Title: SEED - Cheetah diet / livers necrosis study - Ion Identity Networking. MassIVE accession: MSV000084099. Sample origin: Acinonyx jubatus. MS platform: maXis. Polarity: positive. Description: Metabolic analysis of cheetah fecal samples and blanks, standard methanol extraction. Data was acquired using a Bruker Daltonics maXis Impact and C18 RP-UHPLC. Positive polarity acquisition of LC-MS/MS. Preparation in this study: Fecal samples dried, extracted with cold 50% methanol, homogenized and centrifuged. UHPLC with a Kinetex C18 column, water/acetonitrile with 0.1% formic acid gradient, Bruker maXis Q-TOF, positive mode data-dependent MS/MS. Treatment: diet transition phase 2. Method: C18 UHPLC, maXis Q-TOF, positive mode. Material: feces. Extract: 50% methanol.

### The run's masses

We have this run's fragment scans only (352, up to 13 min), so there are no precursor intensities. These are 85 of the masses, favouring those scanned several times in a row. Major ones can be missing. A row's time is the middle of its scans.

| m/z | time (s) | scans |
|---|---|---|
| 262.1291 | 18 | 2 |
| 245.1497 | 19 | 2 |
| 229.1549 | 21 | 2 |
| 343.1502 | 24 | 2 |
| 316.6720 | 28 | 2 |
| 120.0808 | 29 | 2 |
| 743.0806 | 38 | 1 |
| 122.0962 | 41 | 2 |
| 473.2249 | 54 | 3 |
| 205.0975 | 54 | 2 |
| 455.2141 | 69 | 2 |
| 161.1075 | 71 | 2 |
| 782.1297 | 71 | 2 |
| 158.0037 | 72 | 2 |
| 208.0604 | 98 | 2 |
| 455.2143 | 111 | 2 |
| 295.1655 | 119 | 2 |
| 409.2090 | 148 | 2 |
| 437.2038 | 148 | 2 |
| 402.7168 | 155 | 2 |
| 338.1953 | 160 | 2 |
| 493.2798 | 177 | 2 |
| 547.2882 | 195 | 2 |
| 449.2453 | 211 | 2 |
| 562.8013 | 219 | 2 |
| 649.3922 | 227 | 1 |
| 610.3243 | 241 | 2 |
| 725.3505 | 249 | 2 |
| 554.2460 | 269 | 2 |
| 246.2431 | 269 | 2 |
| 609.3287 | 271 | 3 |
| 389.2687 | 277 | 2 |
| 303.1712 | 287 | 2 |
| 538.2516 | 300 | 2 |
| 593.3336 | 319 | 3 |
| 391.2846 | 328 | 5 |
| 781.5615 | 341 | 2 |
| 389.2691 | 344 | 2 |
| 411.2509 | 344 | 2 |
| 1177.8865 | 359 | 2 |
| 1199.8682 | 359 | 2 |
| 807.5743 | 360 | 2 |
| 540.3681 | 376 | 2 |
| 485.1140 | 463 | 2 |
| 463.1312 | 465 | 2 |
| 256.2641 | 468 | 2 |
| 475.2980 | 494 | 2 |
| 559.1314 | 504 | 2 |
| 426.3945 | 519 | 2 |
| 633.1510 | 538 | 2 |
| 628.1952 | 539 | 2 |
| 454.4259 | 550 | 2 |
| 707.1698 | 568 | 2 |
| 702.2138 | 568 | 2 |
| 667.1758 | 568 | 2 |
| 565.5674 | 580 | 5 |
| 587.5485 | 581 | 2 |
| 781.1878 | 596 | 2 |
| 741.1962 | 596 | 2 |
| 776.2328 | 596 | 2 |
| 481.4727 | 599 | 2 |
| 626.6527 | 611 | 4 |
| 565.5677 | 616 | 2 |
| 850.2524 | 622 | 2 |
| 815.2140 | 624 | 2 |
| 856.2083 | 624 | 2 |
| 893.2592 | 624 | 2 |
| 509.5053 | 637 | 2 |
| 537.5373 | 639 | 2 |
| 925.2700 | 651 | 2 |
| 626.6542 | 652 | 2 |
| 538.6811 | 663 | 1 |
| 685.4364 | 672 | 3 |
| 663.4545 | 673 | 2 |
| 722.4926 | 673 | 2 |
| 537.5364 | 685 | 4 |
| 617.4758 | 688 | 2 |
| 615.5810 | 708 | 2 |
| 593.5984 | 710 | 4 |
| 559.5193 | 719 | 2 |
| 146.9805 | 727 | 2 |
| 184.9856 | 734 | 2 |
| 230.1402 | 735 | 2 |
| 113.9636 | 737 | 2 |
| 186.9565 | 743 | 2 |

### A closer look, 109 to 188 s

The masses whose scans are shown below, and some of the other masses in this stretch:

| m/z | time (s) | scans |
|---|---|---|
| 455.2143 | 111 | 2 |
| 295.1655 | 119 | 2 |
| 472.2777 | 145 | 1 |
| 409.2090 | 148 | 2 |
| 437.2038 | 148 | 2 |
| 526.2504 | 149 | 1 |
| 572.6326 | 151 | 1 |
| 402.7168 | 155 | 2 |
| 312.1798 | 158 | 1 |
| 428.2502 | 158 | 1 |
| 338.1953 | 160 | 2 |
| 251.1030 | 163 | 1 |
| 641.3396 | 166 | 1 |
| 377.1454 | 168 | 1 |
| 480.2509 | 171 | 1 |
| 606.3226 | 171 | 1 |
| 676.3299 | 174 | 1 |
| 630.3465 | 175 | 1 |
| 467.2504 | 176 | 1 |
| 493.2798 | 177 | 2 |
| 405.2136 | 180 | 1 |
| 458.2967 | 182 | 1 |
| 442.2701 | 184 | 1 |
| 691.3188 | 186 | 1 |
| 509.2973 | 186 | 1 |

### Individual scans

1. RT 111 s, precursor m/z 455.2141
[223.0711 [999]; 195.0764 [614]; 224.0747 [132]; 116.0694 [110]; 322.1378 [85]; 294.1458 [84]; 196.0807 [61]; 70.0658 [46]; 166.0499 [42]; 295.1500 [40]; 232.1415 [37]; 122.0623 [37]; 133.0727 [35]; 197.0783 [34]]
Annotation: Formula candidates: C20H31N4O8+ 0.19.

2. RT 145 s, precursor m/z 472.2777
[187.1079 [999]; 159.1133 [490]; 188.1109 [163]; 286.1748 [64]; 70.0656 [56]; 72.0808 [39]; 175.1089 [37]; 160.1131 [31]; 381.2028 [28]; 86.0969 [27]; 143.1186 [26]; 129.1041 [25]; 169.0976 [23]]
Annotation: Ion formula probably C21H38N5O7+.
Peak assignments: 70.0656: C4H8N+; 159.1133: C7H15N2O2+; 187.1079: C8H15N2O3+

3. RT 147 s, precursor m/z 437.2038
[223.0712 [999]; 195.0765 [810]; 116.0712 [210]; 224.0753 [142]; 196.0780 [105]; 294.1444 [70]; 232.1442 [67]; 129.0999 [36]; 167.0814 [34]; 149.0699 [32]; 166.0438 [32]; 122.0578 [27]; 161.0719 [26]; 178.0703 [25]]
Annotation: Ion formula probably C20H29N4O7+.
Peak assignments: 116.0712: C5H10NO2+; 195.0765: C9H11N2O3+; 223.0712: C10H11N2O4+; 232.1442: C13H18N3O+; 294.1444: C14H20N3O4+ loss of C6H9NO3

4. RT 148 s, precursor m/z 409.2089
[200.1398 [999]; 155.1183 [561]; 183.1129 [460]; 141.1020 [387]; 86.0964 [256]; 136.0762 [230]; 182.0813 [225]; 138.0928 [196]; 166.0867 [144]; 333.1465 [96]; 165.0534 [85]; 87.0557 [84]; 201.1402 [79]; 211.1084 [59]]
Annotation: Tentatively Asn-Leu-Tyr, CC(C)CC(NC(=O)C(N)CC(N)=O)C(=O)NC(Cc1ccc(O)cc1)C(=O)O or a related isomer (C19H28N4O6, [M+H]+). Likely class: Polypeptides.
Peak assignments: 86.0964: C5H12N+; 87.0557: C3H7N2O+; 136.0762: C8H10NO+; 141.1020: C7H13N2O+; 155.1183: C8H15N2O+; 166.0867: C9H12NO2+; 182.0813: C9H12NO3+; 183.1129: C9H15N2O2+; 200.1398: C9H18N3O2+; 211.1084: C10H15N2O3+ loss of C9H14N2O3
Ranked candidates for C19H28N4O6 [M+H]+: Asn-Leu-Tyr, CC(C)CC(NC(=O)C(N)CC(N)=O)C(=O)NC(Cc1ccc(O)cc1)C(=O)O (0.42); Asn-Ile-Tyr, CCC(C)C(NC(=O)C(N)CC(N)=O)C(=O)NC(Cc1ccc(O)cc1)C(=O)O (0.10); other (0.48)

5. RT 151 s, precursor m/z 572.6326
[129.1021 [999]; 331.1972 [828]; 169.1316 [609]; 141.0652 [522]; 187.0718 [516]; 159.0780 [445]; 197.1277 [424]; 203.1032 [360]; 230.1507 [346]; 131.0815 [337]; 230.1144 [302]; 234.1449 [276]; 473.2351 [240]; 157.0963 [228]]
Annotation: Low-mass fragments fit 131.0815 C5H11N2O2+, 129.1021 C6H13N2O+.

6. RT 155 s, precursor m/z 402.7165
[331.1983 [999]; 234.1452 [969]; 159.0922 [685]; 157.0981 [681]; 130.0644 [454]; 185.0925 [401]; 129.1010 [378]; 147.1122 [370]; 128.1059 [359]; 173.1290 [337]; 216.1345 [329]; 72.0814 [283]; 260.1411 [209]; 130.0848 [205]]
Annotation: Low-mass fragments fit 173.1290 C8H17N2O2+, 159.0922 C10H11N2+, 72.0814 C4H10N+. Often a marker: 159.0922 (tryptophan immonium); isomers are possible.

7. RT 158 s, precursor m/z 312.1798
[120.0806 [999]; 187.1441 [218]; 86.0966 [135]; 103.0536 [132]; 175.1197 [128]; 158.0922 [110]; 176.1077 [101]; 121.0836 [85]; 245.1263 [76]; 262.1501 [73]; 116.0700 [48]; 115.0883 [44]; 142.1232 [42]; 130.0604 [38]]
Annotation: Formula candidates: C16H26NO5+ 0.24. Low-mass fragments fit 120.0806 C8H10N+, 86.0966 C5H12N+. Often a marker: 120.0806 (phenylalanine immonium); isomers are possible.

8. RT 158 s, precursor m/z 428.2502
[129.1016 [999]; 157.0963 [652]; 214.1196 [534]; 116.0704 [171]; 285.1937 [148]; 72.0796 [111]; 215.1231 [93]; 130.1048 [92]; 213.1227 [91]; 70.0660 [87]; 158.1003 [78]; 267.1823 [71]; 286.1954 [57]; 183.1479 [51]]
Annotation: Tentatively CC(C)C(NC(=O)CN)C(=O)NCC(=O)NC(C(=O)N1CCCC1C(=O)O)C(C)C or a related isomer (C19H33N5O6, [M+H]+). Likely class: Polypeptides.
Peak assignments: 70.0660: C4H8N+; 116.0704: C5H10NO2+; 129.1016: C6H13N2O+; 213.1227: C10H17N2O3+; 267.1823: C13H23N4O2+ loss of C6H11NO4

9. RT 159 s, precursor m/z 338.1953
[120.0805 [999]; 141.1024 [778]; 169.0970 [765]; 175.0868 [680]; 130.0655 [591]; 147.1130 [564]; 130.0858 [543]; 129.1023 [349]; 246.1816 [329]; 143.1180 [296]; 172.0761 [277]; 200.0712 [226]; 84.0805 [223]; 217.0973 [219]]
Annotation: Low-mass fragments fit 147.1130 C6H15N2O2+, 143.1180 C7H15N2O+, 141.1024 C7H13N2O+, 130.0655 C9H8N+, 129.1023 C6H13N2O+, 120.0805 C8H10N+, 84.0805 C5H10N+. Often a marker: 130.0655 (indole methylene), 120.0805 (phenylalanine immonium), 84.0805 (lysine or pipecolate immonium); isomers are possible.

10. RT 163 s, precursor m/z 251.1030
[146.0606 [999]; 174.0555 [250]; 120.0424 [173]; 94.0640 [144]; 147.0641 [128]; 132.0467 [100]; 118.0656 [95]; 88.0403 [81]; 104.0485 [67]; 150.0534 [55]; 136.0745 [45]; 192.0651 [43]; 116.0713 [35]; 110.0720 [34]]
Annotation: Likely 2-acetamido-4-(2-aminophenyl)-4-oxobutanoic acid, CC(=O)NC(CC(=O)c1ccccc1N)C(=O)O (C12H14N2O4, [M+H]+). Likely class: Organooxygen compounds.
Peak assignments: 88.0403: C3H6NO2+ loss of C9H9NO2; 118.0656: C8H8N+ loss of C4H7NO4; 146.0606: C9H8NO+ loss of C3H7NO3; 174.0555: C10H8NO2+ loss of C2H7NO2; 192.0651: C10H10NO3+ (piece *C(CC(=O)c1ccccc1N)C(=O)O)
Ranked candidates for C12H14N2O4 [M+H]+: 2-acetamido-4-(2-aminophenyl)-4-oxobutanoic acid, CC(=O)NC(CC(=O)c1ccccc1N)C(=O)O (0.85); other (0.15)

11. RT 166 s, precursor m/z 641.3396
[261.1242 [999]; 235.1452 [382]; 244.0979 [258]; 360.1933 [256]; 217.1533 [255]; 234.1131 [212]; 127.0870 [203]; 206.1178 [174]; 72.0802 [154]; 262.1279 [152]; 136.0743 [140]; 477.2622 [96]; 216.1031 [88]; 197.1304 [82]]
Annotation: Low-mass fragments fit 127.0870 C6H11N2O+, 72.0802 C4H10N+.

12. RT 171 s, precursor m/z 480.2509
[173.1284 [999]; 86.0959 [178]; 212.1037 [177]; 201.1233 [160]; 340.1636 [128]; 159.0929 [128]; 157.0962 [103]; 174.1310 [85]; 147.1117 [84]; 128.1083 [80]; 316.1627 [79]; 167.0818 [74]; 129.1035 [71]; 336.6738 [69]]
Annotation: Low-mass fragments fit 173.1284 C8H17N2O2+, 167.0818 C8H11N2O2+, 86.0959 C5H12N+. Often a marker: 86.0959 (leucine or isoleucine immonium); isomers are possible.

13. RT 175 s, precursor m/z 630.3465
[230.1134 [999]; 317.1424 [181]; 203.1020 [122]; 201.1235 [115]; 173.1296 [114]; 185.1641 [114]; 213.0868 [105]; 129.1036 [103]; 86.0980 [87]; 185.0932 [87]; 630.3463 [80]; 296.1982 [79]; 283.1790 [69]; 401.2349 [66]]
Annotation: C27H48N7O10+; most likely C27H47N7O10 as [M+H]+. No structure assigned. Likely class: Polypeptides. This scan alone may not settle the call.
Peak assignments: 185.1641: C10H21N2O+; 201.1235: C9H17N2O3+; 203.1020: C8H15N2O4+; 213.0868: C9H13N2O4+; 230.1134: C9H16N3O4+; 317.1424: C7H21N6O8+; 401.2349: C13H33N6O8+; 630.3463: C27H48N7O10+ (precursor)

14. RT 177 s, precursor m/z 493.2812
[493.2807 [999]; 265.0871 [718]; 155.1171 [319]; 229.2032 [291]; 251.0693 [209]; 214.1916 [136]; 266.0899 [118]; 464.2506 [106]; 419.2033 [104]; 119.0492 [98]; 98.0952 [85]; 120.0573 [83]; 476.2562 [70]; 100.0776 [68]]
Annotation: Composition C28H37N4O4+; not identified further.
Peak assignments: 119.0492: C8H7O+; 120.0573: C8H8O+•; 155.1171: C8H15N2O+; 214.1916: C11H24N3O+; 229.2032: C11H25N4O+; 251.0693: C14H9N3O2+•; 476.2562: C28H34N3O4+ loss of NH3; 493.2807: C28H37N4O4+ (precursor)

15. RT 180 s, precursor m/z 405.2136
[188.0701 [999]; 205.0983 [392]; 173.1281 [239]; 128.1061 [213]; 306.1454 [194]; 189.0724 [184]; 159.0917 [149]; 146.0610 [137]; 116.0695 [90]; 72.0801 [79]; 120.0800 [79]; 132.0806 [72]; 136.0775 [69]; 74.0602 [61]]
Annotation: Likely CC(C)C(N)C(=O)NC(C(=O)NC(Cc1c[nH]c2ccccc12)C(=O)O)C(C)O or a close isomer (C20H28N4O5, [M+H]+). Likely class: Polypeptides.
Peak assignments: 72.0801: C4H10N+; 74.0602: C3H8NO+; 120.0800: C8H10N+; 132.0806: C9H10N+; 146.0610: C9H8NO+; 159.0917: C10H11N2+; 173.1281: C8H17N2O2+; 188.0701: C11H10NO2+; 306.1454: C15H20N3O4+ loss of C5H9NO

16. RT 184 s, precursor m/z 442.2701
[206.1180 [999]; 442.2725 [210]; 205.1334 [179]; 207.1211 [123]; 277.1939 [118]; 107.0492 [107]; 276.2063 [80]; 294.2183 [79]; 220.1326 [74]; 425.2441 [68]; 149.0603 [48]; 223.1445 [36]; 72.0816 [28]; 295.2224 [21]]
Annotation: C25H36N3O4+; most likely C25H35N3O4 as [M+H]+. No structure assigned. Likely class: Phenols.
Peak assignments: 107.0492: C7H7O+; 149.0603: C9H9O2+; 205.1334: C12H17N2O+; 206.1180: C12H16NO2+; 220.1326: C13H18NO2+; 276.2063: C16H26N3O+ loss of C9H10O3; 294.2183: C16H28N3O2+ loss of C9H8O2; 425.2441: C25H33N2O4+ loss of NH3; 442.2725: C25H36N3O4+ (precursor)
Ranked candidates for C25H35N3O4 [M+H]+: NCCCCN(CCCNC(=O)CCc1ccc(O)cc1)C(=O)CCc1ccc(O)cc1 (in silico) (0.11); O=C(CCc1ccc(O)cc1)NCCCCNCCCNC(=O)CCc1ccc(O)cc1 (in silico) (0.05); other (0.84)

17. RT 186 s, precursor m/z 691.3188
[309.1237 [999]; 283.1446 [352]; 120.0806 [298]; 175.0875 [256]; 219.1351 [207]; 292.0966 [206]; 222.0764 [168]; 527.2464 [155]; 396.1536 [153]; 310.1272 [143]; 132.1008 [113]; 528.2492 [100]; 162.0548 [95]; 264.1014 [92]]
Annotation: Ion formula probably C33H47N4O12+.
Peak assignments: 120.0806: C8H10N+; 162.0548: C9H8NO2+; 175.0875: C10H11N2O+; 222.0764: C11H12NO4+; 264.1014: C17H14NO2+; 283.1446: C17H19N2O2+; 292.0966: C18H14NO3+; 309.1237: C18H17N2O3+; 396.1536: C18H24N2O8+•; 527.2464: C24H37N3O10+•; 528.2492: C31H34N3O5+

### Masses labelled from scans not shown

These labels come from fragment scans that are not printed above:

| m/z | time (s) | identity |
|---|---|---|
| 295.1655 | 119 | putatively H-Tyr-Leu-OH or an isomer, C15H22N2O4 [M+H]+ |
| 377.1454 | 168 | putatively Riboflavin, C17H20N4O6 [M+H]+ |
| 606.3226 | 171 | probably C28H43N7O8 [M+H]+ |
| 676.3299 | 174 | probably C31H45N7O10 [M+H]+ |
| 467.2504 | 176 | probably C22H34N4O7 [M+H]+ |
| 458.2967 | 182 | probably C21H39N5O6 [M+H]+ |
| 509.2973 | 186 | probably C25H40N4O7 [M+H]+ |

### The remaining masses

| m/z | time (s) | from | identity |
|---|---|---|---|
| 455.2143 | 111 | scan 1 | unknown |
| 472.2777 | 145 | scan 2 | tentatively C21H38N5O7+ |
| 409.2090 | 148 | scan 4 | tentatively Asn-Leu-Tyr or an isomer, C19H28N4O6 [M+H]+ |
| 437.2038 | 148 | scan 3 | tentatively C20H29N4O7+ |
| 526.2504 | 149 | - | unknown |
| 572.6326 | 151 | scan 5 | unknown |
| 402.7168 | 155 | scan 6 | unknown |
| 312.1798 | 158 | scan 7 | unknown |
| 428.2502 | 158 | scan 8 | tentatively CC(C)C(NC(=O)CN)C(=O)NCC(=O)NC(C(=O)N1CCCC1C(=O)O)C(C)C or an isomer, C19H33N5O6 [M+H]+ |
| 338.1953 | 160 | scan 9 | unknown |
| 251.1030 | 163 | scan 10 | likely 2-acetamido-4-(2-aminophenyl)-4-oxobutanoic acid, C12H14N2O4 [M+H]+ |
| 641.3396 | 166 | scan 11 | unknown |
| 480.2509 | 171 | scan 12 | unknown |
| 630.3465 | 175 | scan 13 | probably C27H47N7O10 [M+H]+ |
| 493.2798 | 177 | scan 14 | C28H37N4O4+ |
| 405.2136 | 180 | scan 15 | likely CC(C)C(N)C(=O)NC(C(=O)NC(Cc1c[nH]c2ccccc12)C(=O)O)C(C)O or an isomer, C20H28N4O5 [M+H]+ |
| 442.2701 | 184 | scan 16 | probably C25H35N3O4 [M+H]+ |
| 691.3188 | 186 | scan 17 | tentatively C33H47N4O12+ |